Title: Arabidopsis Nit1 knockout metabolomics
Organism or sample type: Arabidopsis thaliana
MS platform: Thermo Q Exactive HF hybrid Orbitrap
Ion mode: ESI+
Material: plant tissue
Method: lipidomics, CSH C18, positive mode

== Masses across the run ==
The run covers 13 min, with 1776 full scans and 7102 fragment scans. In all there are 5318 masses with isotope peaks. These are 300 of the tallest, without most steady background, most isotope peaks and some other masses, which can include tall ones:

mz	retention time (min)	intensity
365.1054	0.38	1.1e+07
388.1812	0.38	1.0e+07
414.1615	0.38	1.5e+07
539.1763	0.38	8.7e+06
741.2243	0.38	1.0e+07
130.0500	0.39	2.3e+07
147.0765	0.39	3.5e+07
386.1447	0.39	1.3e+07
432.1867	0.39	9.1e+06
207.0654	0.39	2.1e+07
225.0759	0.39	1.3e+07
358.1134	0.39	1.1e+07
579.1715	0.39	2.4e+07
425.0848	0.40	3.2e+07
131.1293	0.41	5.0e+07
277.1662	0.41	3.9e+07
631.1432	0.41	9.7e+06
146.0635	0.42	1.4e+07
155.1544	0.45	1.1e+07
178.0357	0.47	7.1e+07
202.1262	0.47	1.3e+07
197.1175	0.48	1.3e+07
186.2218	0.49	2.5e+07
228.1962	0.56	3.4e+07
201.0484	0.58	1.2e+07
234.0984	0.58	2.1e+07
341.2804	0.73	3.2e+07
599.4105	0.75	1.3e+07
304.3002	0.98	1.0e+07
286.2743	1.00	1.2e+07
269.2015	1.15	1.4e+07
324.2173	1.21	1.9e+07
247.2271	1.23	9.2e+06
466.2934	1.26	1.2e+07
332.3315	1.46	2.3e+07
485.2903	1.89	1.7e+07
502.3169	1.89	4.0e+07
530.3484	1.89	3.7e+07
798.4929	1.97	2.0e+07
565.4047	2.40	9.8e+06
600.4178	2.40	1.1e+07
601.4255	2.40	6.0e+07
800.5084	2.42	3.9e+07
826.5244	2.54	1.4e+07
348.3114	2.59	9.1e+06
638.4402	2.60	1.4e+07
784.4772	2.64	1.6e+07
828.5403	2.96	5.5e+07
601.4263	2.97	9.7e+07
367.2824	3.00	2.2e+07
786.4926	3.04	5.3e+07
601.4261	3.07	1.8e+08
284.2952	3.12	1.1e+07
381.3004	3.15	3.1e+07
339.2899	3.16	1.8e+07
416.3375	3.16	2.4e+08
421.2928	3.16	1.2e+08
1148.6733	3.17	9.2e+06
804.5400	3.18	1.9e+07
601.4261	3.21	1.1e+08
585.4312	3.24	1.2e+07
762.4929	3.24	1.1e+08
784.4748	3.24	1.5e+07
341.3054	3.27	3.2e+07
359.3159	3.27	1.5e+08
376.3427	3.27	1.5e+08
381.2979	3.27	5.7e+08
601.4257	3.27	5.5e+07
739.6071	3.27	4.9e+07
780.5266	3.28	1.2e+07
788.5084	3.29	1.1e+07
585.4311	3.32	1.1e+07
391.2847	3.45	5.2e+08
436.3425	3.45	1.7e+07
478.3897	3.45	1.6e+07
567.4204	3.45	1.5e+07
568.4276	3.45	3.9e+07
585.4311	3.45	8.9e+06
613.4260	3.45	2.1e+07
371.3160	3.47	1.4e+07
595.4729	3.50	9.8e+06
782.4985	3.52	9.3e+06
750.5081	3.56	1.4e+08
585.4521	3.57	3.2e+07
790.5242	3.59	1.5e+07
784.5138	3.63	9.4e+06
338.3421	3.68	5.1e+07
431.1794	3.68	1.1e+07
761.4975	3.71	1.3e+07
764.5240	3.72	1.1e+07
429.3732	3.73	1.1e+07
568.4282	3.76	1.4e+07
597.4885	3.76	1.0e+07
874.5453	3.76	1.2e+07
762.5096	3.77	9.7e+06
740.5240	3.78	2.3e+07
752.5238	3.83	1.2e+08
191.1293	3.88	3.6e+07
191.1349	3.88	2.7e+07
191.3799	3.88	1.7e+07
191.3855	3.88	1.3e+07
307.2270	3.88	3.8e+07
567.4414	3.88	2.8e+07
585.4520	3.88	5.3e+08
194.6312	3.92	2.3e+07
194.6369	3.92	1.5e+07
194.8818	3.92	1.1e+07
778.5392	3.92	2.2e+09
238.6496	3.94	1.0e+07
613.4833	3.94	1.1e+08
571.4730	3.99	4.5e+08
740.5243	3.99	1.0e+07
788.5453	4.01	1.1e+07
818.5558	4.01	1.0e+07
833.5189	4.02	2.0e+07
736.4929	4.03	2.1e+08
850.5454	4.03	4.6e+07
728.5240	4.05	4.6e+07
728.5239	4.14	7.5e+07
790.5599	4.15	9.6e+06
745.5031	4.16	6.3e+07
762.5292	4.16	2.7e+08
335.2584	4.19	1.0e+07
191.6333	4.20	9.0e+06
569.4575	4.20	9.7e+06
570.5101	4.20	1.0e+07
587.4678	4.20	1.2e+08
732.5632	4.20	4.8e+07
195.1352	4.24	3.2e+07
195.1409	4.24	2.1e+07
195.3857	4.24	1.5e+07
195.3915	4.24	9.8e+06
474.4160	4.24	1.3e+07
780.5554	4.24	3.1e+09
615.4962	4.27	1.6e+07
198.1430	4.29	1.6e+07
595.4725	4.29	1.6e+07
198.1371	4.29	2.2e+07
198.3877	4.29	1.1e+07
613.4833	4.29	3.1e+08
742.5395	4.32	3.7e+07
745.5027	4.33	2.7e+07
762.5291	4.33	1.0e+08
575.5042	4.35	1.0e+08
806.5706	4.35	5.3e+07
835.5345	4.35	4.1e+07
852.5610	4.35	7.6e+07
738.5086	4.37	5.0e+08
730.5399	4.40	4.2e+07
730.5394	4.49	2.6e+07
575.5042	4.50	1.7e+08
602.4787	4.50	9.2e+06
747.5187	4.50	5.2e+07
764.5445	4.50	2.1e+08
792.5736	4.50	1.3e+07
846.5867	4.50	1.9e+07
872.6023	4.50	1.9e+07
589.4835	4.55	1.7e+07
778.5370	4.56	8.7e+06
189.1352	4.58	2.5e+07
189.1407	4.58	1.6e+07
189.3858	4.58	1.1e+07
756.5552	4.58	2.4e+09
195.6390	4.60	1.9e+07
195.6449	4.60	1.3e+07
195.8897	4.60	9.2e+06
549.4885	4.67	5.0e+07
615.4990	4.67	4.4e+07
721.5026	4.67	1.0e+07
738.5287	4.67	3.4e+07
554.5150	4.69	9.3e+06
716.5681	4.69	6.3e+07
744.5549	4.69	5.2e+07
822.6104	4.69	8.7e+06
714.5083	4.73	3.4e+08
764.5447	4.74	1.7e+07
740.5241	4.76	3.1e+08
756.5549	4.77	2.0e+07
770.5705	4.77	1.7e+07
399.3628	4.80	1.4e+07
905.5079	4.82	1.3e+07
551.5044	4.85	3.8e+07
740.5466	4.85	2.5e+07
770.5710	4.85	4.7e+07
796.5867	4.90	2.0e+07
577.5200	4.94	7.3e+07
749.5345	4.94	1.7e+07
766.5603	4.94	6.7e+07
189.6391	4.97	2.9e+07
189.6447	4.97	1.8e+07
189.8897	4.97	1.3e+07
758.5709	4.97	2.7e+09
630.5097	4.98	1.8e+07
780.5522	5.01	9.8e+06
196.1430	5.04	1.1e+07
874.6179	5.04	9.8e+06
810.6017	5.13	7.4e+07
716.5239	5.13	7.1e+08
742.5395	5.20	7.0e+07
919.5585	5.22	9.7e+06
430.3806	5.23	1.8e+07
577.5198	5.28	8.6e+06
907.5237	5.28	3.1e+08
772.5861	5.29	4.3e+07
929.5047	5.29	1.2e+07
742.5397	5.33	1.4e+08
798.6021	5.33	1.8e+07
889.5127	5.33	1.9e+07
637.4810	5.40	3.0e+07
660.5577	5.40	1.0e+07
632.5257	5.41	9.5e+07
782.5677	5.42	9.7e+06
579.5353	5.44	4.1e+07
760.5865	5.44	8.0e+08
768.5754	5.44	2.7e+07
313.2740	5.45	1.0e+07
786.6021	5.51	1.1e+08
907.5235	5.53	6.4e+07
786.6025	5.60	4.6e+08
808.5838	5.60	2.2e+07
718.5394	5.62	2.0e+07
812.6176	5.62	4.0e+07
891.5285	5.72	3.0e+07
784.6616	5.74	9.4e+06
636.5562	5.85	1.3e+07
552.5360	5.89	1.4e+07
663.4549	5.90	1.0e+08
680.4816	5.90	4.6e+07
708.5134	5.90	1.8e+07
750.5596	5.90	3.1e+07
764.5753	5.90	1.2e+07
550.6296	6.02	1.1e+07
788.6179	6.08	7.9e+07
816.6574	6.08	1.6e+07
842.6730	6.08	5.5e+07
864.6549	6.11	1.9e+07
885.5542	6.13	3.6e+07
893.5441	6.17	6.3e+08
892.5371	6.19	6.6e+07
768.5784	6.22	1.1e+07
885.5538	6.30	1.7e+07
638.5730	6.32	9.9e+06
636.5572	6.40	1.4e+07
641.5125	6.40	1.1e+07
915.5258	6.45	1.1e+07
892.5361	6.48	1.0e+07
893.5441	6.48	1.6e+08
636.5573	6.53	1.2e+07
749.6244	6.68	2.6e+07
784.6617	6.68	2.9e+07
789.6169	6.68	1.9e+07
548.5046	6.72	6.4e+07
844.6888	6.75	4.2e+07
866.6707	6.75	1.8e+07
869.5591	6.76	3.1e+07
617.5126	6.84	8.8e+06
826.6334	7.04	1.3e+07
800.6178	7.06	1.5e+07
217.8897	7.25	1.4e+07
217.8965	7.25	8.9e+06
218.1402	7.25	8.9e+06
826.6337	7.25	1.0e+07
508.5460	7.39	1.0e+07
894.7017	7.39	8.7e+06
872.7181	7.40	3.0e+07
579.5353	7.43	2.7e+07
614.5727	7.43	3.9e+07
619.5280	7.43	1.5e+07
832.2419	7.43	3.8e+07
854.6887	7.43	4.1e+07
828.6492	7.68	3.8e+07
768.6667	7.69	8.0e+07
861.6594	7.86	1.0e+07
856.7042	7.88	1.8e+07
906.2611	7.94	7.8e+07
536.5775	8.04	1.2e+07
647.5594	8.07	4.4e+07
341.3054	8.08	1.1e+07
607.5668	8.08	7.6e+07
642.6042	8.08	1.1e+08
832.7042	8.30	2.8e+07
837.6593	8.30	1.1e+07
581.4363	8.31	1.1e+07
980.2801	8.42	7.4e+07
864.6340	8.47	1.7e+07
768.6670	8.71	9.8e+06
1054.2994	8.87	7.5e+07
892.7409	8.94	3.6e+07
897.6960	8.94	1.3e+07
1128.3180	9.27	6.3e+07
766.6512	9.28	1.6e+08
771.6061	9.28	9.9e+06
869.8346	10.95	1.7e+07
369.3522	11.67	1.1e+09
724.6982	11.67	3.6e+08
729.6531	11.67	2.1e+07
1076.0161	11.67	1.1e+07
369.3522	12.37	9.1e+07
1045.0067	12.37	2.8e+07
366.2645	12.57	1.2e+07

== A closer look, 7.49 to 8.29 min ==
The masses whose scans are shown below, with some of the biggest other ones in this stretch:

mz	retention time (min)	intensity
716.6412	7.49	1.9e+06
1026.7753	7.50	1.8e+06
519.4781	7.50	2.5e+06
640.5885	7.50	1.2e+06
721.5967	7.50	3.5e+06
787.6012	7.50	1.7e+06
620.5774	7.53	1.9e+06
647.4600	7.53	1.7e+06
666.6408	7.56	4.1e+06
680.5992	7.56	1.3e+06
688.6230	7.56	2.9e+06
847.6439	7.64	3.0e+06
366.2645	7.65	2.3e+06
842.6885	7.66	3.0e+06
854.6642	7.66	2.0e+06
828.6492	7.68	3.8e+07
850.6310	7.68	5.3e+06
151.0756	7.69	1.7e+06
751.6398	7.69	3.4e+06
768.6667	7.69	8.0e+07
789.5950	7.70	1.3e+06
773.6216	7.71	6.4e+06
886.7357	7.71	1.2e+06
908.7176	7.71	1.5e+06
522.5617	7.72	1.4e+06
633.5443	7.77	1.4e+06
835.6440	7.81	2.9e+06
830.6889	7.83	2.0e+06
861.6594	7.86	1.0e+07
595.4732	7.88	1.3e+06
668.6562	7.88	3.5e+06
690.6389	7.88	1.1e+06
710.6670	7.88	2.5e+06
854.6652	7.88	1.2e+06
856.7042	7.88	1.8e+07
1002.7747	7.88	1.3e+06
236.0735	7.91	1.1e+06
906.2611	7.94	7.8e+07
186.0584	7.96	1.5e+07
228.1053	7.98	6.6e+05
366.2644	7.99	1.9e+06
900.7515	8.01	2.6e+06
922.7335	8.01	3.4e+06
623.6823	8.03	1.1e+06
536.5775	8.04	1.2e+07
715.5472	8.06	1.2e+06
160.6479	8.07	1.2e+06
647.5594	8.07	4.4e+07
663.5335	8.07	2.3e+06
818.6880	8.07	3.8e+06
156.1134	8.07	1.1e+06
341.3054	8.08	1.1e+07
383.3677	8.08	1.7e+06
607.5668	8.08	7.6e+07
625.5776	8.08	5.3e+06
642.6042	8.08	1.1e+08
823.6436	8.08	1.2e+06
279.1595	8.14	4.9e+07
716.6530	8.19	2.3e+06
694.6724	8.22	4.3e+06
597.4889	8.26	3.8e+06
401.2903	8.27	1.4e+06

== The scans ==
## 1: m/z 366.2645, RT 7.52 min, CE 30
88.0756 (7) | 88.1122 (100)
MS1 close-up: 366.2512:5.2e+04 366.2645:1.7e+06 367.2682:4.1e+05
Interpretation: Ion formula probably C21H36NO4+.
Peaks: 88.0756: C4H10NO+; 88.1122: C5H14N+

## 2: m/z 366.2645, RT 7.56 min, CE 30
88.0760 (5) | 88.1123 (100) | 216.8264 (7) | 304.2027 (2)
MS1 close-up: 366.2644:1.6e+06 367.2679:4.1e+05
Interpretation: Ion formula probably C21H36NO4+.
Peaks: 88.0760: C4H10NO+; 88.1123: C5H14N+

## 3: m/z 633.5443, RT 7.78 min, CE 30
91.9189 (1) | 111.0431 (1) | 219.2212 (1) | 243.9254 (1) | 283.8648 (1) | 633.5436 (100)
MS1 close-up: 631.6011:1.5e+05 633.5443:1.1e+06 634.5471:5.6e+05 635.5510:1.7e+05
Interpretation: Likely inorganic or metal-containing ion.

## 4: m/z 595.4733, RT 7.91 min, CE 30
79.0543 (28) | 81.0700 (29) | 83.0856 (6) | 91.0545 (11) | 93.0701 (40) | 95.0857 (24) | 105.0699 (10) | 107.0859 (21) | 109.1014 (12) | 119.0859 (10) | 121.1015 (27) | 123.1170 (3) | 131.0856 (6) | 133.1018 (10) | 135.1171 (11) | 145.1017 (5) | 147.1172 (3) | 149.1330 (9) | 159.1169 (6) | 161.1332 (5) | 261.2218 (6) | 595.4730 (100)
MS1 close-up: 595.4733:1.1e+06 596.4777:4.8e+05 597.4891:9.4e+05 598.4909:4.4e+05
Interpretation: Ion formula probably C39H63O4+.
Peaks: 79.0543: C6H7+; 81.0700: C6H9+; 83.0856: C6H11+; 91.0545: C7H7+; 93.0701: C7H9+; 95.0857: C7H11+; 105.0699: C8H9+; 107.0859: C8H11+; 109.1014: C8H13+; 119.0859: C9H11+; 121.1015: C9H13+; 123.1170: C9H15+; 131.0856: C10H11+; 133.1018: C10H13+; 135.1171: C10H15+; 145.1017: C11H13+; 147.1172: C11H15+; 149.1330: C11H17+; 159.1169: C12H15+; 161.1332: C12H17+; 261.2218: C18H29O+; 595.4730: C39H63O4+ (precursor)

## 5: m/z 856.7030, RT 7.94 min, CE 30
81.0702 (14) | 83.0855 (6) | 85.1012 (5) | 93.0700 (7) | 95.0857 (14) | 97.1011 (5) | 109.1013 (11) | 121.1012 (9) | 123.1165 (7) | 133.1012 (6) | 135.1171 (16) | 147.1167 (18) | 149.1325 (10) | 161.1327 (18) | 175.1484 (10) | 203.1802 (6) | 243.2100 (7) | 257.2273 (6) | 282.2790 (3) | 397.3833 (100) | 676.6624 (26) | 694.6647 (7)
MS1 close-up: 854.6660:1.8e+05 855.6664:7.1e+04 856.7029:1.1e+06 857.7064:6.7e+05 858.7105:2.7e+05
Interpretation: The ion is C53H94NO7+. Class: Steroids and steroid derivatives.
Peaks: 81.0702: C6H9+; 83.0855: C6H11+; 85.1012: C6H13+; 93.0700: C7H9+; 95.0857: C7H11+; 97.1011: C7H13+; 109.1013: C8H13+; 121.1012: C9H13+; 123.1165: C9H15+; 133.1012: C10H13+; 135.1171: C10H15+; 147.1167: C11H15+; 149.1325: C11H17+; 161.1327: C12H17+; 175.1484: C13H19+; 203.1802: C15H23+; 257.2273: C19H29+; 397.3833: C29H49+; 676.6624: C44H86NO3+

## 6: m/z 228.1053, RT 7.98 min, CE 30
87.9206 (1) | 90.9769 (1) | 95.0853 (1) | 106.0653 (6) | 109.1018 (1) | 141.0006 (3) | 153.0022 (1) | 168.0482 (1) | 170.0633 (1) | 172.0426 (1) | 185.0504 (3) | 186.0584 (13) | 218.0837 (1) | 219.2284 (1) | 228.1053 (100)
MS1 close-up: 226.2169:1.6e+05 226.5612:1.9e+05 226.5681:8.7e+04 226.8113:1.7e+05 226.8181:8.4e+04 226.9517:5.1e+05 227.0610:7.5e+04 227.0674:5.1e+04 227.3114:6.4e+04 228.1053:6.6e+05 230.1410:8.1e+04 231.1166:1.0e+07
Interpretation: Losses from the precursor: C3H6 to 186.0584. Ranked ion formulas (unconfirmed): C11H18NO2S+, score 0.80. Top candidate: [M+H]+ of C11H17NO2S. Under C11H18NO2S+: assigned product ions: 186.0584 C8H12NO2S+, 172.0426 C7H10NO2S+, 170.0633 C8H12NOS+, 168.0482 C8H10NOS+, 141.0006 C6H5O2S+, 109.1018 C8H13+, 106.0653 C7H8N+, 95.0853 C7H11+. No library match.

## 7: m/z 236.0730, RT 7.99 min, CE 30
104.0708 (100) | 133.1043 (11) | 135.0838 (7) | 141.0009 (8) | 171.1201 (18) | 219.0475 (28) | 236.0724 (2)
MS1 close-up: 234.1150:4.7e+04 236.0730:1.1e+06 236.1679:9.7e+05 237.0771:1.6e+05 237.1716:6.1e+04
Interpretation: Losses from the precursor: NH3 to 219.0475. Fragments with one fitting formula: 104.0708 C4H10NO2+. Formula: undetermined. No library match.

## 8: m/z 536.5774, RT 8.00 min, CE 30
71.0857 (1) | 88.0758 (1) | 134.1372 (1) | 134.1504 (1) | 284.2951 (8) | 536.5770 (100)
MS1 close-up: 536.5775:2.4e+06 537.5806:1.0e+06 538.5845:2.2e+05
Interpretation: Ion formula probably C36H74NO+. Class: Fatty Acyls.
Peaks: 71.0857: C5H11+; 88.0758: C4H10NO+; 284.2951: C18H38NO+; 536.5770: C36H74NO+ (precursor)

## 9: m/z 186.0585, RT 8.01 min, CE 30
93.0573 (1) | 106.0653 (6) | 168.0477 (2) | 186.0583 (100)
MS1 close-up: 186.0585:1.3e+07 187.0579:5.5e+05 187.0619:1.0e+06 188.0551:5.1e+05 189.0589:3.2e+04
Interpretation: Ion formula probably C8H12NO2S+. The call may need more than this one scan.
Peaks: 93.0573: C6H7N+•; 106.0653: C7H8N+ (loss of CH4O2S); 168.0477: C8H10NOS+ (loss of H2O); 186.0583: C8H12NO2S+ (precursor)

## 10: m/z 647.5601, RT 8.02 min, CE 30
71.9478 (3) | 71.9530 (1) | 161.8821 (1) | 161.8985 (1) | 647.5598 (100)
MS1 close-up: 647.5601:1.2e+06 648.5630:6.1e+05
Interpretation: The ion is C39H76NaO5+. This ion alone may not settle the call.

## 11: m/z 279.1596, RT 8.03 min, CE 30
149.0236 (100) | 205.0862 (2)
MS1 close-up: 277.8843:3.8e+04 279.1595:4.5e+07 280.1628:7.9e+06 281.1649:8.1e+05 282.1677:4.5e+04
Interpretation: [M+H]+ of C16H22O4; a weak lead is Dibutyl phthalate, CCCCOC(=O)c1ccccc1C(=O)OCCCC or something close to it. Class: Benzene and substituted derivatives.
Peaks: 149.0236: C8H5O3+
Structure candidates for C16H22O4 [M+H]+, most likely first: Dibutyl phthalate, CCCCOC(=O)c1ccccc1C(=O)OCCCC (48%); Diisobutyl phthalate, CC(C)COC(=O)c1ccccc1C(=O)OCC(C)C (7%); Octyl hydrogen phthalate, CCCCCCCCOC(=O)c1ccccc1C(=O)O (5%); other (40%)

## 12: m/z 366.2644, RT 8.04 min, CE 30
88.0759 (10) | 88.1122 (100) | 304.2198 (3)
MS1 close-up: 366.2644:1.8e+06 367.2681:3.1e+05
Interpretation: Ion formula probably C21H36NO4+.
Peaks: 88.0759: C4H10NO+; 88.1122: C5H14N+

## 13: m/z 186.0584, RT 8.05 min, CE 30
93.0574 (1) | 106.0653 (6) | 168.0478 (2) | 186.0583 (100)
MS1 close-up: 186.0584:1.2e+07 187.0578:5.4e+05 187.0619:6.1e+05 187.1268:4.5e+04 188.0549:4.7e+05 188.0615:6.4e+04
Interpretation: Ion formula probably C8H12NO2S+. The call may need more than this one scan.
Peaks: 93.0574: C6H7N+•; 106.0653: C7H8N+ (loss of CH4O2S); 168.0478: C8H10NOS+ (loss of H2O); 186.0583: C8H12NO2S+ (precursor)

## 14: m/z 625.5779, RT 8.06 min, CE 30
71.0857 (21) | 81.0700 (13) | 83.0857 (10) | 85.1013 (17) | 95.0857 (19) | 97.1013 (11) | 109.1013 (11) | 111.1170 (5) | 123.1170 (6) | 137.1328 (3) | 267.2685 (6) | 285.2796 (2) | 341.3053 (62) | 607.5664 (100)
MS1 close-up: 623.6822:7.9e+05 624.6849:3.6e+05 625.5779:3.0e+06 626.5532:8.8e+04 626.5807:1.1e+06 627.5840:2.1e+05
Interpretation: Appears at about the same time as scan 10, and together they fit one molecule, C39H76O5, as [M+Na]+ there and [M+H]+ here. [M+H]+ of C39H76O5. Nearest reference: DG 18:0_18:0; the fit is partial. Branching and the place of the chain on the backbone are not determined. Compound class: diacylglycerol.
Peaks: 71.0857: C5H11+; 81.0700: C6H9+; 83.0857: C6H11+; 85.1013: C6H13+; 95.0857: C7H11+; 97.1013: C7H13+; 109.1013: C8H13+; 111.1170: C8H15+; 123.1170: C9H15+; 137.1328: C10H17+; 267.2685: C18H35O+; 607.5664: C39H75O4+ (loss of H2O)

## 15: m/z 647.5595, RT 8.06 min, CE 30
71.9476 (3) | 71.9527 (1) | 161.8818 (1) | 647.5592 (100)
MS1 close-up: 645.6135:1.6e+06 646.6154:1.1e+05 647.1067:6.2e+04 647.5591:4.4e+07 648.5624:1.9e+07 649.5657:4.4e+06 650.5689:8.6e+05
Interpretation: Elutes with scan 14, and the two masses fit one molecule, C39H76O5, as [M+H]+ there and [M+Na]+ here. The ion is then C39H76NaO5+.

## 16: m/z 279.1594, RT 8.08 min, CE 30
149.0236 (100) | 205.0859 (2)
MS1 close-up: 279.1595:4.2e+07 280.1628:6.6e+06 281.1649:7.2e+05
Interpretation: [M+H]+ of C16H22O4; a weak lead is Dibutyl phthalate, CCCCOC(=O)c1ccccc1C(=O)OCCCC or something close to it. Class: Benzene and substituted derivatives.
Peaks: 149.0236: C8H5O3+
Structure candidates for C16H22O4 [M+H]+, most likely first: Dibutyl phthalate, CCCCOC(=O)c1ccccc1C(=O)OCCCC (48%); Diisobutyl phthalate, CC(C)COC(=O)c1ccccc1C(=O)OCC(C)C (7%); Octyl hydrogen phthalate, CCCCCCCCOC(=O)c1ccccc1C(=O)O (5%); MEHP, CCCCC(CC)COC(=O)c1ccccc1C(=O)O (4%); other (36%)

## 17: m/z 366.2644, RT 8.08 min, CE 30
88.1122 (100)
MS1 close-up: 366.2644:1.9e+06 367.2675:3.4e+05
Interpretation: Ion formula probably C21H36NO4+.
Peaks: 88.1122: C5H14N+

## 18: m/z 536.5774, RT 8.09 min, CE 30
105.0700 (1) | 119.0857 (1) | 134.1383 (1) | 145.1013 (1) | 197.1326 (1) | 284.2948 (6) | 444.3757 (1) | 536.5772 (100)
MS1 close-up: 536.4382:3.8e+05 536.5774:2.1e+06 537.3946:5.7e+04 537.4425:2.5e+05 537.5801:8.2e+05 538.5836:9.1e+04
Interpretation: C36H74NO+; most likely C36H73NO as [M+H]+. No structure assigned.
Peaks: 284.2948: C18H38NO+; 536.5772: C36H74NO+ (precursor)
Structure candidates for C36H73NO [M+H]+, most likely first: N-octadecyloctadecanamide, CCCCCCCCCCCCCCCCCCNC(=O)CCCCCCCCCCCCCCCCC (43%); 16-methyl-N-(16-methylheptadecyl)heptadecanamide, CC(C)CCCCCCCCCCCCCCCNC(=O)CCCCCCCCCCCCCCC(C)C (6%); other (51%)

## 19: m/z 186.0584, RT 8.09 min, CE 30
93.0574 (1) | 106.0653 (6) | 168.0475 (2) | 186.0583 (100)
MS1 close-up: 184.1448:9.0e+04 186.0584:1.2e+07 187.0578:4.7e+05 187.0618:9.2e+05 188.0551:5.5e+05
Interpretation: Ion formula probably C8H12NO2S+. The call may need more than this one scan.
Peaks: 93.0574: C6H7N+•; 106.0653: C7H8N+ (loss of CH4O2S); 168.0475: C8H10NOS+ (loss of H2O); 186.0583: C8H12NO2S+ (precursor)

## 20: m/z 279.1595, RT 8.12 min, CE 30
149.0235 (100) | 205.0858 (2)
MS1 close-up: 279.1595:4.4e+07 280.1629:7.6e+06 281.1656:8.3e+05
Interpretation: [M+H]+ of C16H22O4; a weak lead is Dibutyl phthalate, CCCCOC(=O)c1ccccc1C(=O)OCCCC or something close to it. Class: Benzene and substituted derivatives.
Peaks: 149.0235: C8H5O3+
Structure candidates for C16H22O4 [M+H]+, most likely first: Dibutyl phthalate, CCCCOC(=O)c1ccccc1C(=O)OCCCC (48%); Diisobutyl phthalate, CC(C)COC(=O)c1ccccc1C(=O)OCC(C)C (7%); Octyl hydrogen phthalate, CCCCCCCCOC(=O)c1ccccc1C(=O)O (5%); MEHP, CCCCC(CC)COC(=O)c1ccccc1C(=O)O (3%); other (37%)

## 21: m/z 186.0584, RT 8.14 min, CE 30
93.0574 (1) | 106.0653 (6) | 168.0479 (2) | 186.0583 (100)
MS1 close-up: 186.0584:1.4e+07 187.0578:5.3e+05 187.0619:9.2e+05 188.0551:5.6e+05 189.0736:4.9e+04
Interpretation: Ion formula probably C8H12NO2S+. The call may need more than this one scan.
Peaks: 93.0574: C6H7N+•; 106.0653: C7H8N+ (loss of CH4O2S); 168.0479: C8H10NOS+ (loss of H2O); 186.0583: C8H12NO2S+ (precursor)

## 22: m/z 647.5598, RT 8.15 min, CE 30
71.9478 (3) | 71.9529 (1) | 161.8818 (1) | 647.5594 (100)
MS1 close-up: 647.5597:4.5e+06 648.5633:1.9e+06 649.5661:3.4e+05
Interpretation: Appears at about the same time as scan 14, and the two masses fit one molecule, C39H76O5, as [M+H]+ there and [M+Na]+ here. That would make the ion C39H76NaO5+.

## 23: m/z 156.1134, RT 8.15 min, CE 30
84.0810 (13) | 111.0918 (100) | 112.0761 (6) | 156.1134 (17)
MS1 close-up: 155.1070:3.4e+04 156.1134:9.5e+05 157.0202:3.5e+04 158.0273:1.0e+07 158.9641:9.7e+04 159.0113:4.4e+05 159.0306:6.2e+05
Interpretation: C7H14N3O+; most likely C7H13N3O as [M+H]+. No structure assigned. Class: Carboxylic acids and derivatives.
Peaks: 84.0810: C5H10N+ (loss of C2H4N2O); 111.0918: C6H11N2+ (loss of CH3NO); 112.0761: C6H10NO+ (loss of CH4N2); 156.1134: C7H14N3O+ (precursor)

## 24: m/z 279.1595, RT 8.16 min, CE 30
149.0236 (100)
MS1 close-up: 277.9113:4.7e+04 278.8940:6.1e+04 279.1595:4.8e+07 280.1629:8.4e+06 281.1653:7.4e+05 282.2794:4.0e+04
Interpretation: [M+H]+ of C16H22O4; a weak lead is Dibutyl phthalate, CCCCOC(=O)c1ccccc1C(=O)OCCCC or something close to it. Class: Benzene and substituted derivatives.
Peaks: 149.0236: C8H5O3+
Structure candidates for C16H22O4 [M+H]+, most likely first: Dibutyl phthalate, CCCCOC(=O)c1ccccc1C(=O)OCCCC (48%); Diisobutyl phthalate, CC(C)COC(=O)c1ccccc1C(=O)OCC(C)C (7%); Octyl hydrogen phthalate, CCCCCCCCOC(=O)c1ccccc1C(=O)O (6%); MEHP, CCCCC(CC)COC(=O)c1ccccc1C(=O)O (4%); other (35%)

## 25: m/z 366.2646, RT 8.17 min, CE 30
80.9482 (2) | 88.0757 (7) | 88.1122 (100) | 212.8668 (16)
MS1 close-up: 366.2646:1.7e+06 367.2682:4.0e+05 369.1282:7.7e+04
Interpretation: Ion formula probably C21H36NO4+.
Peaks: 88.0757: C4H10NO+; 88.1122: C5H14N+

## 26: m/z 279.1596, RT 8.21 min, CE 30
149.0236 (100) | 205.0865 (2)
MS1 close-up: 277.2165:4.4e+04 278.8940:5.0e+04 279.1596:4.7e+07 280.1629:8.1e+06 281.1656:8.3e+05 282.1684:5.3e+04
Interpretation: [M+H]+ of C16H22O4; a weak lead is Dibutyl phthalate, CCCCOC(=O)c1ccccc1C(=O)OCCCC or something close to it. Class: Benzene and substituted derivatives.
Peaks: 149.0236: C8H5O3+
Structure candidates for C16H22O4 [M+H]+, most likely first: Dibutyl phthalate, CCCCOC(=O)c1ccccc1C(=O)OCCCC (47%); Diisobutyl phthalate, CC(C)COC(=O)c1ccccc1C(=O)OCC(C)C (6%); Octyl hydrogen phthalate, CCCCCCCCOC(=O)c1ccccc1C(=O)O (5%); other (42%)

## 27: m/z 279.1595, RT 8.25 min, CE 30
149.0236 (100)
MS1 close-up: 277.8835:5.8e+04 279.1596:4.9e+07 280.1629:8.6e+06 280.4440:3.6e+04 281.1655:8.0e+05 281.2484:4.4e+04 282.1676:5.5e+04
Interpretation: [M+H]+ of C16H22O4; a weak lead is Dibutyl phthalate, CCCCOC(=O)c1ccccc1C(=O)OCCCC or something close to it. Class: Benzene and substituted derivatives.
Peaks: 149.0236: C8H5O3+
Structure candidates for C16H22O4 [M+H]+, most likely first: Dibutyl phthalate, CCCCOC(=O)c1ccccc1C(=O)OCCCC (47%); Diisobutyl phthalate, CC(C)COC(=O)c1ccccc1C(=O)OCC(C)C (7%); Octyl hydrogen phthalate, CCCCCCCCOC(=O)c1ccccc1C(=O)O (5%); MEHP, CCCCC(CC)COC(=O)c1ccccc1C(=O)O (4%); other (37%)

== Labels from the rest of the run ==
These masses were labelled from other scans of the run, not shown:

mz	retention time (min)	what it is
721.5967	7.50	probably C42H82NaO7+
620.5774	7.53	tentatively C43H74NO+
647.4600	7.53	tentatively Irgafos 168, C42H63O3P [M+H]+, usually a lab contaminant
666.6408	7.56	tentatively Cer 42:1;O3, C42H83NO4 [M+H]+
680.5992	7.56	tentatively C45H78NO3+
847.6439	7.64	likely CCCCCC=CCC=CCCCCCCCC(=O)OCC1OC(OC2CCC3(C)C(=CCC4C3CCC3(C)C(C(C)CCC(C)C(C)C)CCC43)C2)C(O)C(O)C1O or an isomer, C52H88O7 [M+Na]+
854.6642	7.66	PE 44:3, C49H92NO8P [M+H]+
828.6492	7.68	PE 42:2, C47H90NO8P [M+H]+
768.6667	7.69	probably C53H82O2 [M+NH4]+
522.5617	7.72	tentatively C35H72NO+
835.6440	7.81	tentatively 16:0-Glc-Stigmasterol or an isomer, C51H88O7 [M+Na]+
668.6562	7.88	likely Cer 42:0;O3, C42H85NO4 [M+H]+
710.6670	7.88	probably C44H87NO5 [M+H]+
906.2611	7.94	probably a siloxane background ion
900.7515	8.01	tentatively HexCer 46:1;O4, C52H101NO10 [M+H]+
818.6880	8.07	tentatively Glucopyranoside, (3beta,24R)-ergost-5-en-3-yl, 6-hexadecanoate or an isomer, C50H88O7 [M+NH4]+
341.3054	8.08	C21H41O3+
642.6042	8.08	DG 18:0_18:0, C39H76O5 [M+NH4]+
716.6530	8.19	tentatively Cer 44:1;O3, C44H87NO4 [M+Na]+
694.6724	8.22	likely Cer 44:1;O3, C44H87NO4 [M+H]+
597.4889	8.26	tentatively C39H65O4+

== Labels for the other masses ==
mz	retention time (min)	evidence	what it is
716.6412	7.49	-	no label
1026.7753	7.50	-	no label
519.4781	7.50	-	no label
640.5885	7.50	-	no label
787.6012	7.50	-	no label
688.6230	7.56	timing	probably [M+Na]+ of the molecule that gives 666.6408 (tentatively Cer 42:1;O3)
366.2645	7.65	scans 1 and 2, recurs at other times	tentatively C21H36NO4+ (perhaps background, or a peak's tail)
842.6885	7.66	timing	probably [M+NH4]+ of the molecule that gives 847.6439 (C52H88O7)
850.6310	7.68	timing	probably [M+Na]+ of the molecule that gives 828.6492 (PE 42:2)
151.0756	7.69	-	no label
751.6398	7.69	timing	probably [M+H]+ of the molecule that gives 768.6667 (C53H82O2)
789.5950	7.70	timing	probably [M+K]+ of the molecule that gives 768.6667 (C53H82O2)
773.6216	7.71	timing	probably [M+Na]+ of the molecule that gives 768.6667 (C53H82O2)
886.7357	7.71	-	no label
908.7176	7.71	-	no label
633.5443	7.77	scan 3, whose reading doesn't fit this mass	no label
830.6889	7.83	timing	probably [M+NH4]+ of the molecule that gives 835.6440 (tentatively 16:0-Glc-Stigmasterol or an isomer)
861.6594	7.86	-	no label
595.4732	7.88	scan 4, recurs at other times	tentatively C39H63O4+ (perhaps background, or a peak's tail)
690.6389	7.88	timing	probably [M+Na]+ of the molecule that gives 668.6562 (likely Cer 42:0;O3)
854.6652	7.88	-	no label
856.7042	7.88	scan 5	C53H94NO7+
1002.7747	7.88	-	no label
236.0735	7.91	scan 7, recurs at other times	no label (perhaps background, or a peak's tail)
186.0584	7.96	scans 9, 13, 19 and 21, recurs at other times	tentatively C8H12NO2S+ (perhaps background, or a peak's tail)
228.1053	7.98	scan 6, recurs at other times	no label (perhaps background, or a peak's tail)
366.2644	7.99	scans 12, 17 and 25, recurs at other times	tentatively C21H36NO4+ (perhaps background, or a peak's tail)
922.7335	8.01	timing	probably [M+Na]+ of the molecule that gives 900.7515 (tentatively HexCer 46:1;O4)
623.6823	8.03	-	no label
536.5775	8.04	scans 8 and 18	probably C36H73NO [M+H]+
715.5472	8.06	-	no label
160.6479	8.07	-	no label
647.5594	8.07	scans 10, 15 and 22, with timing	probably [M+Na]+ of the molecule that gives 642.6042 (DG 18:0_18:0)
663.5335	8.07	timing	probably [M+K]+ of the molecule that gives 642.6042 (DG 18:0_18:0)
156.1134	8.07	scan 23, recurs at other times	probably C7H13N3O [M+H]+ (perhaps background, or a peak's tail)
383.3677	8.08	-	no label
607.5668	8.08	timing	probably [M+H-H2O]+ of the molecule that gives 642.6042 (DG 18:0_18:0)
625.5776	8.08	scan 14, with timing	probably [M+H]+ of the molecule that gives 642.6042 (DG 18:0_18:0)
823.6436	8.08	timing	probably [M+Na]+ of the molecule that gives 818.6880 (C50H88O7)
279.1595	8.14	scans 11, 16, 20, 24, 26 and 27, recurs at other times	tentatively Dibutyl phthalate or an isomer, C16H22O4 [M+H]+, usually a lab contaminant (perhaps background, or a peak's tail)
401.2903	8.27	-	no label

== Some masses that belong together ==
- At 7.56 min, 2 masses probably come from one molecule, tentatively Cer 42:1;O3 (C42H83NO4): 666.6408 [M+H]+ and 688.6230 [M+Na]+.
- At 7.64 min, 2 masses probably come from one molecule, likely CCCCCC=CCC=CCCCCCCCC(=O)OCC1OC(OC2CCC3(C)C(=CCC4C3CCC3(C)C(C(C)CCC(C)C(C)C)CCC43)C2)C(O)C(O)C1O or an isomer (C52H88O7): 847.6439 [M+Na]+ and 842.6885 [M+NH4]+.
- At 7.68 min, 2 masses probably come from one molecule, PE 42:2 (C47H90NO8P): 828.6492 [M+H]+ and 850.6310 [M+Na]+.
- At 7.69 min, 4 masses probably come from one molecule, C53H82O2: 768.6667 [M+NH4]+, 751.6398 [M+H]+, 773.6216 [M+Na]+ and 789.5950 [M+K]+.
- At 7.81 min, 2 masses probably come from one molecule, tentatively 16:0-Glc-Stigmasterol or an isomer (C51H88O7): 835.6440 [M+Na]+ and 830.6889 [M+NH4]+.
- At 7.88 min, 2 masses probably come from one molecule, likely Cer 42:0;O3 (C42H85NO4): 668.6562 [M+H]+ and 690.6389 [M+Na]+.
- At 8.01 min, 2 masses probably come from one molecule, tentatively HexCer 46:1;O4 (C52H101NO10): 900.7515 [M+H]+ and 922.7335 [M+Na]+.
- At 8.07 min, 2 masses probably come from one molecule, tentatively Glucopyranoside, (3beta,24R)-ergost-5-en-3-yl, 6-hexadecanoate or an isomer (C50H88O7): 818.6880 [M+NH4]+ and 823.6436 [M+Na]+.
- At 8.08 min, 5 masses probably come from one molecule, DG 18:0_18:0 (C39H76O5): 642.6042 [M+NH4]+, 625.5776 [M+H]+, 647.5594 [M+Na]+, 663.5335 [M+K]+ and 607.5668 [M+H-H2O]+.